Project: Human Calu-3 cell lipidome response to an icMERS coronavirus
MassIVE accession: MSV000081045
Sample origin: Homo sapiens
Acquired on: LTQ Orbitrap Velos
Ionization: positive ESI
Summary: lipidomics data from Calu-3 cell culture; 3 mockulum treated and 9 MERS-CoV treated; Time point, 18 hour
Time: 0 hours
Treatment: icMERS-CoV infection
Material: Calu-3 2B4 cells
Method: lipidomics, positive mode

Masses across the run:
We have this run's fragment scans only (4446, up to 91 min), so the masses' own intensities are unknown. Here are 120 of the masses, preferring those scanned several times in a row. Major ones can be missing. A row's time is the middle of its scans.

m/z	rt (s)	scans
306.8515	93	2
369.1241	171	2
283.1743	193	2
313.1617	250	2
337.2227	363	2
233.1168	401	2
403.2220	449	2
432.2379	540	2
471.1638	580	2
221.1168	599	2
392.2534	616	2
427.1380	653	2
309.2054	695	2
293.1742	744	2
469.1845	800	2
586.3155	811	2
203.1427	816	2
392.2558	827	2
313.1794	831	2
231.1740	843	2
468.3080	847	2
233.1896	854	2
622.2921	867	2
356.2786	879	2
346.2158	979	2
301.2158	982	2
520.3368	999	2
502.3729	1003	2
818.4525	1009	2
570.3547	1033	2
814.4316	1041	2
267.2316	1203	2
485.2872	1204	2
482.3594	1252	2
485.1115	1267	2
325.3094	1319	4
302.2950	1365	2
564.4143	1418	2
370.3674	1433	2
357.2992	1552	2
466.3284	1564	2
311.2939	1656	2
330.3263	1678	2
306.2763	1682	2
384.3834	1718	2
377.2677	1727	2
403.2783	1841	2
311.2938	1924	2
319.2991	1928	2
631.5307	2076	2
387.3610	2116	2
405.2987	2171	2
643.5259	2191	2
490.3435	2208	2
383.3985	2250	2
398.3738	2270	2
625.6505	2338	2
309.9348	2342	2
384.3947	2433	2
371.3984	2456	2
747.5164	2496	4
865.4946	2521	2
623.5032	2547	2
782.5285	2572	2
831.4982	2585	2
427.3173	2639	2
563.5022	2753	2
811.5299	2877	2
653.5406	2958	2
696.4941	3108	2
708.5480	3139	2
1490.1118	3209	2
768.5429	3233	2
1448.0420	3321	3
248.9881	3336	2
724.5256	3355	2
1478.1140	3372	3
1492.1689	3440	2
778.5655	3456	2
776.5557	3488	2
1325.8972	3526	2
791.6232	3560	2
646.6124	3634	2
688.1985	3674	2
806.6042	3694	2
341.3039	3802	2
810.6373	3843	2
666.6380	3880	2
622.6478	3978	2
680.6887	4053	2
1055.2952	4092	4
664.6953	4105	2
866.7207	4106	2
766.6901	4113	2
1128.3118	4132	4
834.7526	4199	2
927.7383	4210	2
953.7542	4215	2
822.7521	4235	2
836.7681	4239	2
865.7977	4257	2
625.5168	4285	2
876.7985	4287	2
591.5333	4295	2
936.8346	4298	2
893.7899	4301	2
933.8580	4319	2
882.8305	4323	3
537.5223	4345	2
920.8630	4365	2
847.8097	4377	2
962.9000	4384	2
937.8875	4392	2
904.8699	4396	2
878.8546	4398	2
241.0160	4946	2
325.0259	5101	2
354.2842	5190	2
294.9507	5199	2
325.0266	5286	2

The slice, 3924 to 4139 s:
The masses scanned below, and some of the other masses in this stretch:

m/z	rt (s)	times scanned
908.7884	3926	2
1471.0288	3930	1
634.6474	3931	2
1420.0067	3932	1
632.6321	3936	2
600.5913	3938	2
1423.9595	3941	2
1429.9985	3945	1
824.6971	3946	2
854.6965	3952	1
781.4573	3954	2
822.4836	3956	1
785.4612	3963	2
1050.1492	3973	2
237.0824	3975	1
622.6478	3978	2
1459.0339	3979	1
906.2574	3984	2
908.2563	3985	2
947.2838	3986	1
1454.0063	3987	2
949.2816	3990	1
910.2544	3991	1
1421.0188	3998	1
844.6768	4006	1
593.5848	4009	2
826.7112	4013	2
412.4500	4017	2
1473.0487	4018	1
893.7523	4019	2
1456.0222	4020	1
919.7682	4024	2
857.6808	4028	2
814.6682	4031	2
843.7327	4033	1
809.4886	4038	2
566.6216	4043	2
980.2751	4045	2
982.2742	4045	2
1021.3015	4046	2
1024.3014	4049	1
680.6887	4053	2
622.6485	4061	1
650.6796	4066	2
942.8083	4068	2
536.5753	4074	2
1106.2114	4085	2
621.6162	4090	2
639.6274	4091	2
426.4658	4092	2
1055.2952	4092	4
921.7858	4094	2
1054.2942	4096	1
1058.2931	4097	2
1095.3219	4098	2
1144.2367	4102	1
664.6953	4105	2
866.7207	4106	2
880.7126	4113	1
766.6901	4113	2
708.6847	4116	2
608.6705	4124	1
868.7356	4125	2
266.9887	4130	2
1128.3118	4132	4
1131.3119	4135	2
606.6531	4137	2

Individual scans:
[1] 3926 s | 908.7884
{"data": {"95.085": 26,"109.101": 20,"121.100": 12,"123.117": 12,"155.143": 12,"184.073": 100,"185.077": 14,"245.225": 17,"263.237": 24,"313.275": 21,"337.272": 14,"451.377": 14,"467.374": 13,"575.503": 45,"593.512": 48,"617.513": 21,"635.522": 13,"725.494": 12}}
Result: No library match. Formula: undetermined. Low-mass fragments fit 155.143 C10H19O+, 123.117 C9H15+, 121.100 C9H13+, 109.101 C8H13+, 95.085 C7H11+.

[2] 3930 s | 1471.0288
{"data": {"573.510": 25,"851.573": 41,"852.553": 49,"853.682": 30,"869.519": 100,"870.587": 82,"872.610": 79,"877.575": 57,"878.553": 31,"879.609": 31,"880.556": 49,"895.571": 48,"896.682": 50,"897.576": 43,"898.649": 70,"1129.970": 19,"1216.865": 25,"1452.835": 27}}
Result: Tentative composition C81H150NO17P2+. A better scan would help confirm this. Some main peaks are unassigned, so the spectrum may be mixed.

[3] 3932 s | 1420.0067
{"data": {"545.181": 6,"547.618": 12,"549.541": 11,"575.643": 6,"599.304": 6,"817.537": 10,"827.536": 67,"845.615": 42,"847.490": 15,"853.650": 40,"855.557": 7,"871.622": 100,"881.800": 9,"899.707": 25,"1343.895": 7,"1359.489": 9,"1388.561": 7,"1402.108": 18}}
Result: Tentative composition C77H146NO17P2+. What was isolated is the M+1 isotope of that ion.

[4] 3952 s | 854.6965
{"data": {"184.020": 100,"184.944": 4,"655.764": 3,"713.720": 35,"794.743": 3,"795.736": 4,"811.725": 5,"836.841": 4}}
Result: Tentative composition C50H97NO7P+. A better scan would help confirm this. Some main peaks are unassigned, so the spectrum may be mixed.

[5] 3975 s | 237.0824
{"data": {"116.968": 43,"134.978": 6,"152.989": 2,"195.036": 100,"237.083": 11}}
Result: Reads as inorganic or metal-containing ion. Confidence 0.93.

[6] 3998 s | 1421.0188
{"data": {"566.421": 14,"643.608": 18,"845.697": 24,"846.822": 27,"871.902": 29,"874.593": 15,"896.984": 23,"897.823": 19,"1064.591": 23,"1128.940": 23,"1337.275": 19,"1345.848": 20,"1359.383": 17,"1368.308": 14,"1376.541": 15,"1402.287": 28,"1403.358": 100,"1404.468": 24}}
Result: Tentative composition C77H148NO17P2+. Some main peaks are unassigned, so the spectrum may be mixed.

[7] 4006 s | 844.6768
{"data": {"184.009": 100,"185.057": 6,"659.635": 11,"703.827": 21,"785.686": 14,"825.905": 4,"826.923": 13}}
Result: Tentative composition C48H95NO8P+.

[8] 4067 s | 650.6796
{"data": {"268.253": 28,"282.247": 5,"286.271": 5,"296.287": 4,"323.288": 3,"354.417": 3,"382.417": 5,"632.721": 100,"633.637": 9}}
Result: Ion formula C43H88NO2+; adduct and structure open. A better scan would help confirm this. Some main peaks are unassigned, so the spectrum may be mixed.

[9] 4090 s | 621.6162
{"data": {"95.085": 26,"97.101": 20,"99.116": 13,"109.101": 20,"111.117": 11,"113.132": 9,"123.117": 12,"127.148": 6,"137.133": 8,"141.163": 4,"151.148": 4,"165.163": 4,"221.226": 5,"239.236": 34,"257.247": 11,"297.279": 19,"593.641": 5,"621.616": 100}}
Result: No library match. Formula candidates: C41H81O3+ 0.79. If right, neutral C41H80O3, [M+H]+. Under C41H81O3+: fragments: 297.279 C19H37O2+, 257.247 C16H33O2+, 239.236 C16H31O+, 221.226 C16H29+, 165.163 C12H21+, 151.148 C11H19+, 141.163 C10H21+, 137.133 C10H17+, 127.148 C9H19+, 123.117 C9H15+, 113.132 C8H17+, 111.117 C8H15+, 109.101 C8H13+, 99.116 C7H15+, 97.101 C7H13+, 95.085 C7H11+.

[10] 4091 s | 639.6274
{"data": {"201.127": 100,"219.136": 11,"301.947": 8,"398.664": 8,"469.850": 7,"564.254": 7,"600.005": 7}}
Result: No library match. Formula candidates: C41H83O4+ 0.19.

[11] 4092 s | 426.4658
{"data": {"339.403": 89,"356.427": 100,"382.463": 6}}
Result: Tentative composition C28H60NO+.

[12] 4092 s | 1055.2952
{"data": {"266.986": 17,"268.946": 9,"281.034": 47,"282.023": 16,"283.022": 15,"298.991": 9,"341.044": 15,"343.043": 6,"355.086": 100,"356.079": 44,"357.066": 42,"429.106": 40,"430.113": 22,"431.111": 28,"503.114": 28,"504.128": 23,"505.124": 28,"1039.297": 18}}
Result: Reads as siloxane background ion. A better scan would help confirm this. Confidence 0.93.

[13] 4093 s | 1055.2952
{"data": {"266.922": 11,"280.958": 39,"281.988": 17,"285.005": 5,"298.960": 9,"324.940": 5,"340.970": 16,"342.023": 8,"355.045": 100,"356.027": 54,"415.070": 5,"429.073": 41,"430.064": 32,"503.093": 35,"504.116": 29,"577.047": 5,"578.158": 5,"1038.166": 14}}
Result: Reads as siloxane background ion. A better scan would help confirm this. Confidence 0.93.

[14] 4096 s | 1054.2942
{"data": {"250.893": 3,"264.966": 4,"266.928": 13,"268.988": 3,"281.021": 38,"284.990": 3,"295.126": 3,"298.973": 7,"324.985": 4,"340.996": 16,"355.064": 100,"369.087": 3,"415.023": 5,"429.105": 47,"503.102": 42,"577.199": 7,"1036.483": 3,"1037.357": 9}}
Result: Reads as siloxane background ion. A better scan would help confirm this. Confidence 0.93.

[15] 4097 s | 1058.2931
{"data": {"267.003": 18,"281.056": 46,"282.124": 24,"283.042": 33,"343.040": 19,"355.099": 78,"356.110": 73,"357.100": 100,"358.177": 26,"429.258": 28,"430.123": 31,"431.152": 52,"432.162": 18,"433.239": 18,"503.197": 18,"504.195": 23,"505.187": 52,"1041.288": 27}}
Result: Reads as siloxane background ion. A better scan would help confirm this. Confidence 0.93.

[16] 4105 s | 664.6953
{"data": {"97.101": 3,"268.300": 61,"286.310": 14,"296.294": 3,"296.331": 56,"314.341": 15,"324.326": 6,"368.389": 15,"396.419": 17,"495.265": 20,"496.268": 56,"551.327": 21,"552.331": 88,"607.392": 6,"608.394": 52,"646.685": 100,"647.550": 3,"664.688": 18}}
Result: Ion C44H90NO2+, likely [M+H]+ of C44H89NO2; structure open. Confidence 0.74.
Assigned peaks: m/z 664.688 C44H90NO2+ (precursor) | m/z 646.685 C44H88NO+ loss of H2O | m/z 396.419 C26H54NO+ | m/z 368.389 C24H50NO+ | m/z 324.326 C21H42NO+ | m/z 314.341 C20H44NO+ | m/z 296.331 C20H42N+ | m/z 286.310 C18H40NO+ | m/z 268.300 C18H38N+

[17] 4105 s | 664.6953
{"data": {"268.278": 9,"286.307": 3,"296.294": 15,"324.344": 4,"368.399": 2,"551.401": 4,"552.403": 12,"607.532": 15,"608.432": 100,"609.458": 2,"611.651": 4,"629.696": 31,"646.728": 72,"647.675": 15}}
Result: Tentative composition C44H90NO2+. Some main peaks are unassigned, so the spectrum may be mixed.

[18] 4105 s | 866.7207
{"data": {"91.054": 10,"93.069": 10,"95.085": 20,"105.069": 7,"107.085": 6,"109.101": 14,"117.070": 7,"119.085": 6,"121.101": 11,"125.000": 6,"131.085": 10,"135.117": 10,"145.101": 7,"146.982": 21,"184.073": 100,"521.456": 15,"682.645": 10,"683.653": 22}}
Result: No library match. Formula: undetermined. Low-mass fragments fit 145.101 C11H13+, 135.117 C10H15+, 131.085 C10H11+, 121.101 C9H13+, 119.085 C9H11+, 117.070 C9H9+, 109.101 C8H13+, 107.085 C8H11+, 105.069 C8H9+, 95.085 C7H11+, 93.069 C7H9+, 91.054 C7H7+.

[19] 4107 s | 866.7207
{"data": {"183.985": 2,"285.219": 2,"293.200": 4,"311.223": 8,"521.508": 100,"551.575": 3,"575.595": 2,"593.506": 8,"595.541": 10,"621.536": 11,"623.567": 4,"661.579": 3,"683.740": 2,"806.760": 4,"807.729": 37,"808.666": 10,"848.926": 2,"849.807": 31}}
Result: Tentative composition C55H96NO6+.
Assigned peaks: m/z 521.508 C38H65+

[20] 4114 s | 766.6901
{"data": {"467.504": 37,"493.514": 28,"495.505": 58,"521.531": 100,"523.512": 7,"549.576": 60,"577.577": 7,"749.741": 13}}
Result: Tentative composition C47H92NO6+.

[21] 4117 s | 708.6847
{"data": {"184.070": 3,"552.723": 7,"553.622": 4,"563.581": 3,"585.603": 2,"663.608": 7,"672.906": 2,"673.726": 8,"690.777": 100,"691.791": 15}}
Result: Tentative composition C45H90NO4+. A better scan would help confirm this. Some main peaks are unassigned, so the spectrum may be mixed.

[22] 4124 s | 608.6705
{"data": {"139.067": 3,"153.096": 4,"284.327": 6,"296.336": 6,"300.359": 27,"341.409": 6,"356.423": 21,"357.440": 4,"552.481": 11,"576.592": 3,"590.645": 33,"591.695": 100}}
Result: Tentative composition C41H86NO+. A better scan would help confirm this.

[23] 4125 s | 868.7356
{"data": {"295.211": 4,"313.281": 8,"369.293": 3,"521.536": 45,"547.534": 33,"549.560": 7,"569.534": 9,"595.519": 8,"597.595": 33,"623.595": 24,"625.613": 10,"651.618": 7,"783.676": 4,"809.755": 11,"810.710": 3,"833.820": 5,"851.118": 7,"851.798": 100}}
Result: Tentative composition C55H98NO6+.

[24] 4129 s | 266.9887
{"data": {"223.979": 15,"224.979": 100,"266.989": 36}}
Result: Reads as inorganic or metal-containing ion. Confidence 0.80.

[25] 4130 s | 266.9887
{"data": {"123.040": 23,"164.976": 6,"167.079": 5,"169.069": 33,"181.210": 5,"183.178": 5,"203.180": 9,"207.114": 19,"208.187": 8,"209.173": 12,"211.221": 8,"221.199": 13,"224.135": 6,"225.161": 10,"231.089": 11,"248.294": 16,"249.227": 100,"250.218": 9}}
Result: Reads as inorganic or metal-containing ion. A better scan would help confirm this. Confidence 0.78.

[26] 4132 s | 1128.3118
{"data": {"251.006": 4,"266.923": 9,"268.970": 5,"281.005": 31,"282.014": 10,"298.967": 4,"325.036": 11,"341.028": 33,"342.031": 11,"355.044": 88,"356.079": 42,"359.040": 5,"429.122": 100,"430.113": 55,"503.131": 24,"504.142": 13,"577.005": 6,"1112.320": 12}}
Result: Reads as siloxane background ion. A better scan would help confirm this. Confidence 0.93.

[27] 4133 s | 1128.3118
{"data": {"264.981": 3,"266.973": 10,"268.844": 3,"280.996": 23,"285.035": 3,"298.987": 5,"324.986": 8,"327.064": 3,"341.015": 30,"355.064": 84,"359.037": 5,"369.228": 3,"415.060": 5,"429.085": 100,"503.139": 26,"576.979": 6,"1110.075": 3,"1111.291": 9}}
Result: Reads as siloxane background ion. A better scan would help confirm this. Confidence 0.93.

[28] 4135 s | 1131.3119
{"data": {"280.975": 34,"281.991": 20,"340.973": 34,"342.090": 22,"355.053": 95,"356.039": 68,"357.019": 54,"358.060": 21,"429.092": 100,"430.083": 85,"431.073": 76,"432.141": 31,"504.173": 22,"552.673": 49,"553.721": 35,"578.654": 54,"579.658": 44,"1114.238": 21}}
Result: Reads as siloxane background ion. A better scan would help confirm this. Confidence 0.93.

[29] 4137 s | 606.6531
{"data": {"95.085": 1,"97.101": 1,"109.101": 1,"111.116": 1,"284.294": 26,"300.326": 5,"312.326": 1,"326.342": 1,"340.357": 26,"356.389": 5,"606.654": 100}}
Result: Tentative composition C41H84NO+. Confidence 0.67.
Assigned peaks: m/z 606.654 C41H84NO+ (precursor) | m/z 356.389 C23H50NO+ | m/z 340.357 C22H46NO+ | m/z 312.326 C20H42NO+ | m/z 300.326 C19H42NO+ | m/z 284.294 C18H38NO+
Ranked candidates for C41H83NO [M+H]+: CCCCCCCCCCCCCCCCCCCCCC(=O)NCCCCCCCCCCCCCCCCCCC (in silico), p=0.07 | CCCCCCCCCCCCCCCCCCCCCCCNC(=O)CCCCCCCCCCCCCCCCC (in silico), p=0.05 | other, p=0.88

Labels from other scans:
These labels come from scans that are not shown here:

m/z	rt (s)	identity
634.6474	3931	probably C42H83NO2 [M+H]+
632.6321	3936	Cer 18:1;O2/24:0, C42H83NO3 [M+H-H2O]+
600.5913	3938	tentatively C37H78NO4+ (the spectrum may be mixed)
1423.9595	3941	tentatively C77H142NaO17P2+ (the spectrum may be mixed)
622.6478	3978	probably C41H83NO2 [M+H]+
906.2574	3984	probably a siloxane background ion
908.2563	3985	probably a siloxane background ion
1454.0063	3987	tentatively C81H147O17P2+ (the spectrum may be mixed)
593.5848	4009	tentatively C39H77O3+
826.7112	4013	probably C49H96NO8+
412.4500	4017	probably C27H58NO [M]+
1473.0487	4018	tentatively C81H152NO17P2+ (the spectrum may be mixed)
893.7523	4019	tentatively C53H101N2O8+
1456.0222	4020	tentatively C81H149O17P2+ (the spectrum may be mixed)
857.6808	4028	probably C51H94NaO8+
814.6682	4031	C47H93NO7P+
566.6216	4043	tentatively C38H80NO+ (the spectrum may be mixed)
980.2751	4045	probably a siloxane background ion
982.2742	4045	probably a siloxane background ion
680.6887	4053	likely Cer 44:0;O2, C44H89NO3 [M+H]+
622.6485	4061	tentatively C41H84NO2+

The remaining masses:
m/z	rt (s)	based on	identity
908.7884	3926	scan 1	unlabelled
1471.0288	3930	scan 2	tentatively C81H150NO17P2+ (the spectrum may be mixed)
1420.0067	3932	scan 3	perhaps an isotope peak of C77H146NO17P2+
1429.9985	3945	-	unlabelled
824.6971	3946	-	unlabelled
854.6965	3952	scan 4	tentatively C50H97NO7P+ (the spectrum may be mixed)
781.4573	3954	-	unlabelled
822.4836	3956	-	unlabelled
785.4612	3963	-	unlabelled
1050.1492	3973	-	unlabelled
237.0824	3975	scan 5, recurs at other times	probably an inorganic or metal-containing ion (perhaps background, or a peak's tail)
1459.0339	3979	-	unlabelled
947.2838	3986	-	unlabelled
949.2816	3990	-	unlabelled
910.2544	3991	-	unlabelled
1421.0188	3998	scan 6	tentatively C77H148NO17P2+ (the spectrum may be mixed)
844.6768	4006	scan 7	tentatively C48H95NO8P+
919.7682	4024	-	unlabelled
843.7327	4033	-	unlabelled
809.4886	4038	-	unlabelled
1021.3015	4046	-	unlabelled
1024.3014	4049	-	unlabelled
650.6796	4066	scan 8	probably C43H88NO2+ (the spectrum may be mixed)
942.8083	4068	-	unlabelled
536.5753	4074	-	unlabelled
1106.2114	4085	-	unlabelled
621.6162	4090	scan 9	unlabelled
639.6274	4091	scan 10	unlabelled
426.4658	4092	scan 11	tentatively C28H60NO+
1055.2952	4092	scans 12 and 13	probably a siloxane background ion
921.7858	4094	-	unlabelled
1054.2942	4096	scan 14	probably a siloxane background ion
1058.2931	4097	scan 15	probably a siloxane background ion
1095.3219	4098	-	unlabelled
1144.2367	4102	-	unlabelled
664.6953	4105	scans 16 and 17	probably C44H89NO2 [M+H]+
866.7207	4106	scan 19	tentatively C55H96NO6+
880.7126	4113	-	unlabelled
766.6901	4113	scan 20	tentatively C47H92NO6+
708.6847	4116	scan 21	tentatively C45H90NO4+ (the spectrum may be mixed)
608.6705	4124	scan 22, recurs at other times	tentatively C41H86NO+ (perhaps background, or a peak's tail)
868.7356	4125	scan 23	tentatively C55H98NO6+
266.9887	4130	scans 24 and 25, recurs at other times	probably an inorganic or metal-containing ion (perhaps background, or a peak's tail)
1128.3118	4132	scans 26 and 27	probably a siloxane background ion
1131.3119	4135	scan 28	probably a siloxane background ion
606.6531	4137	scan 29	tentatively C41H84NO+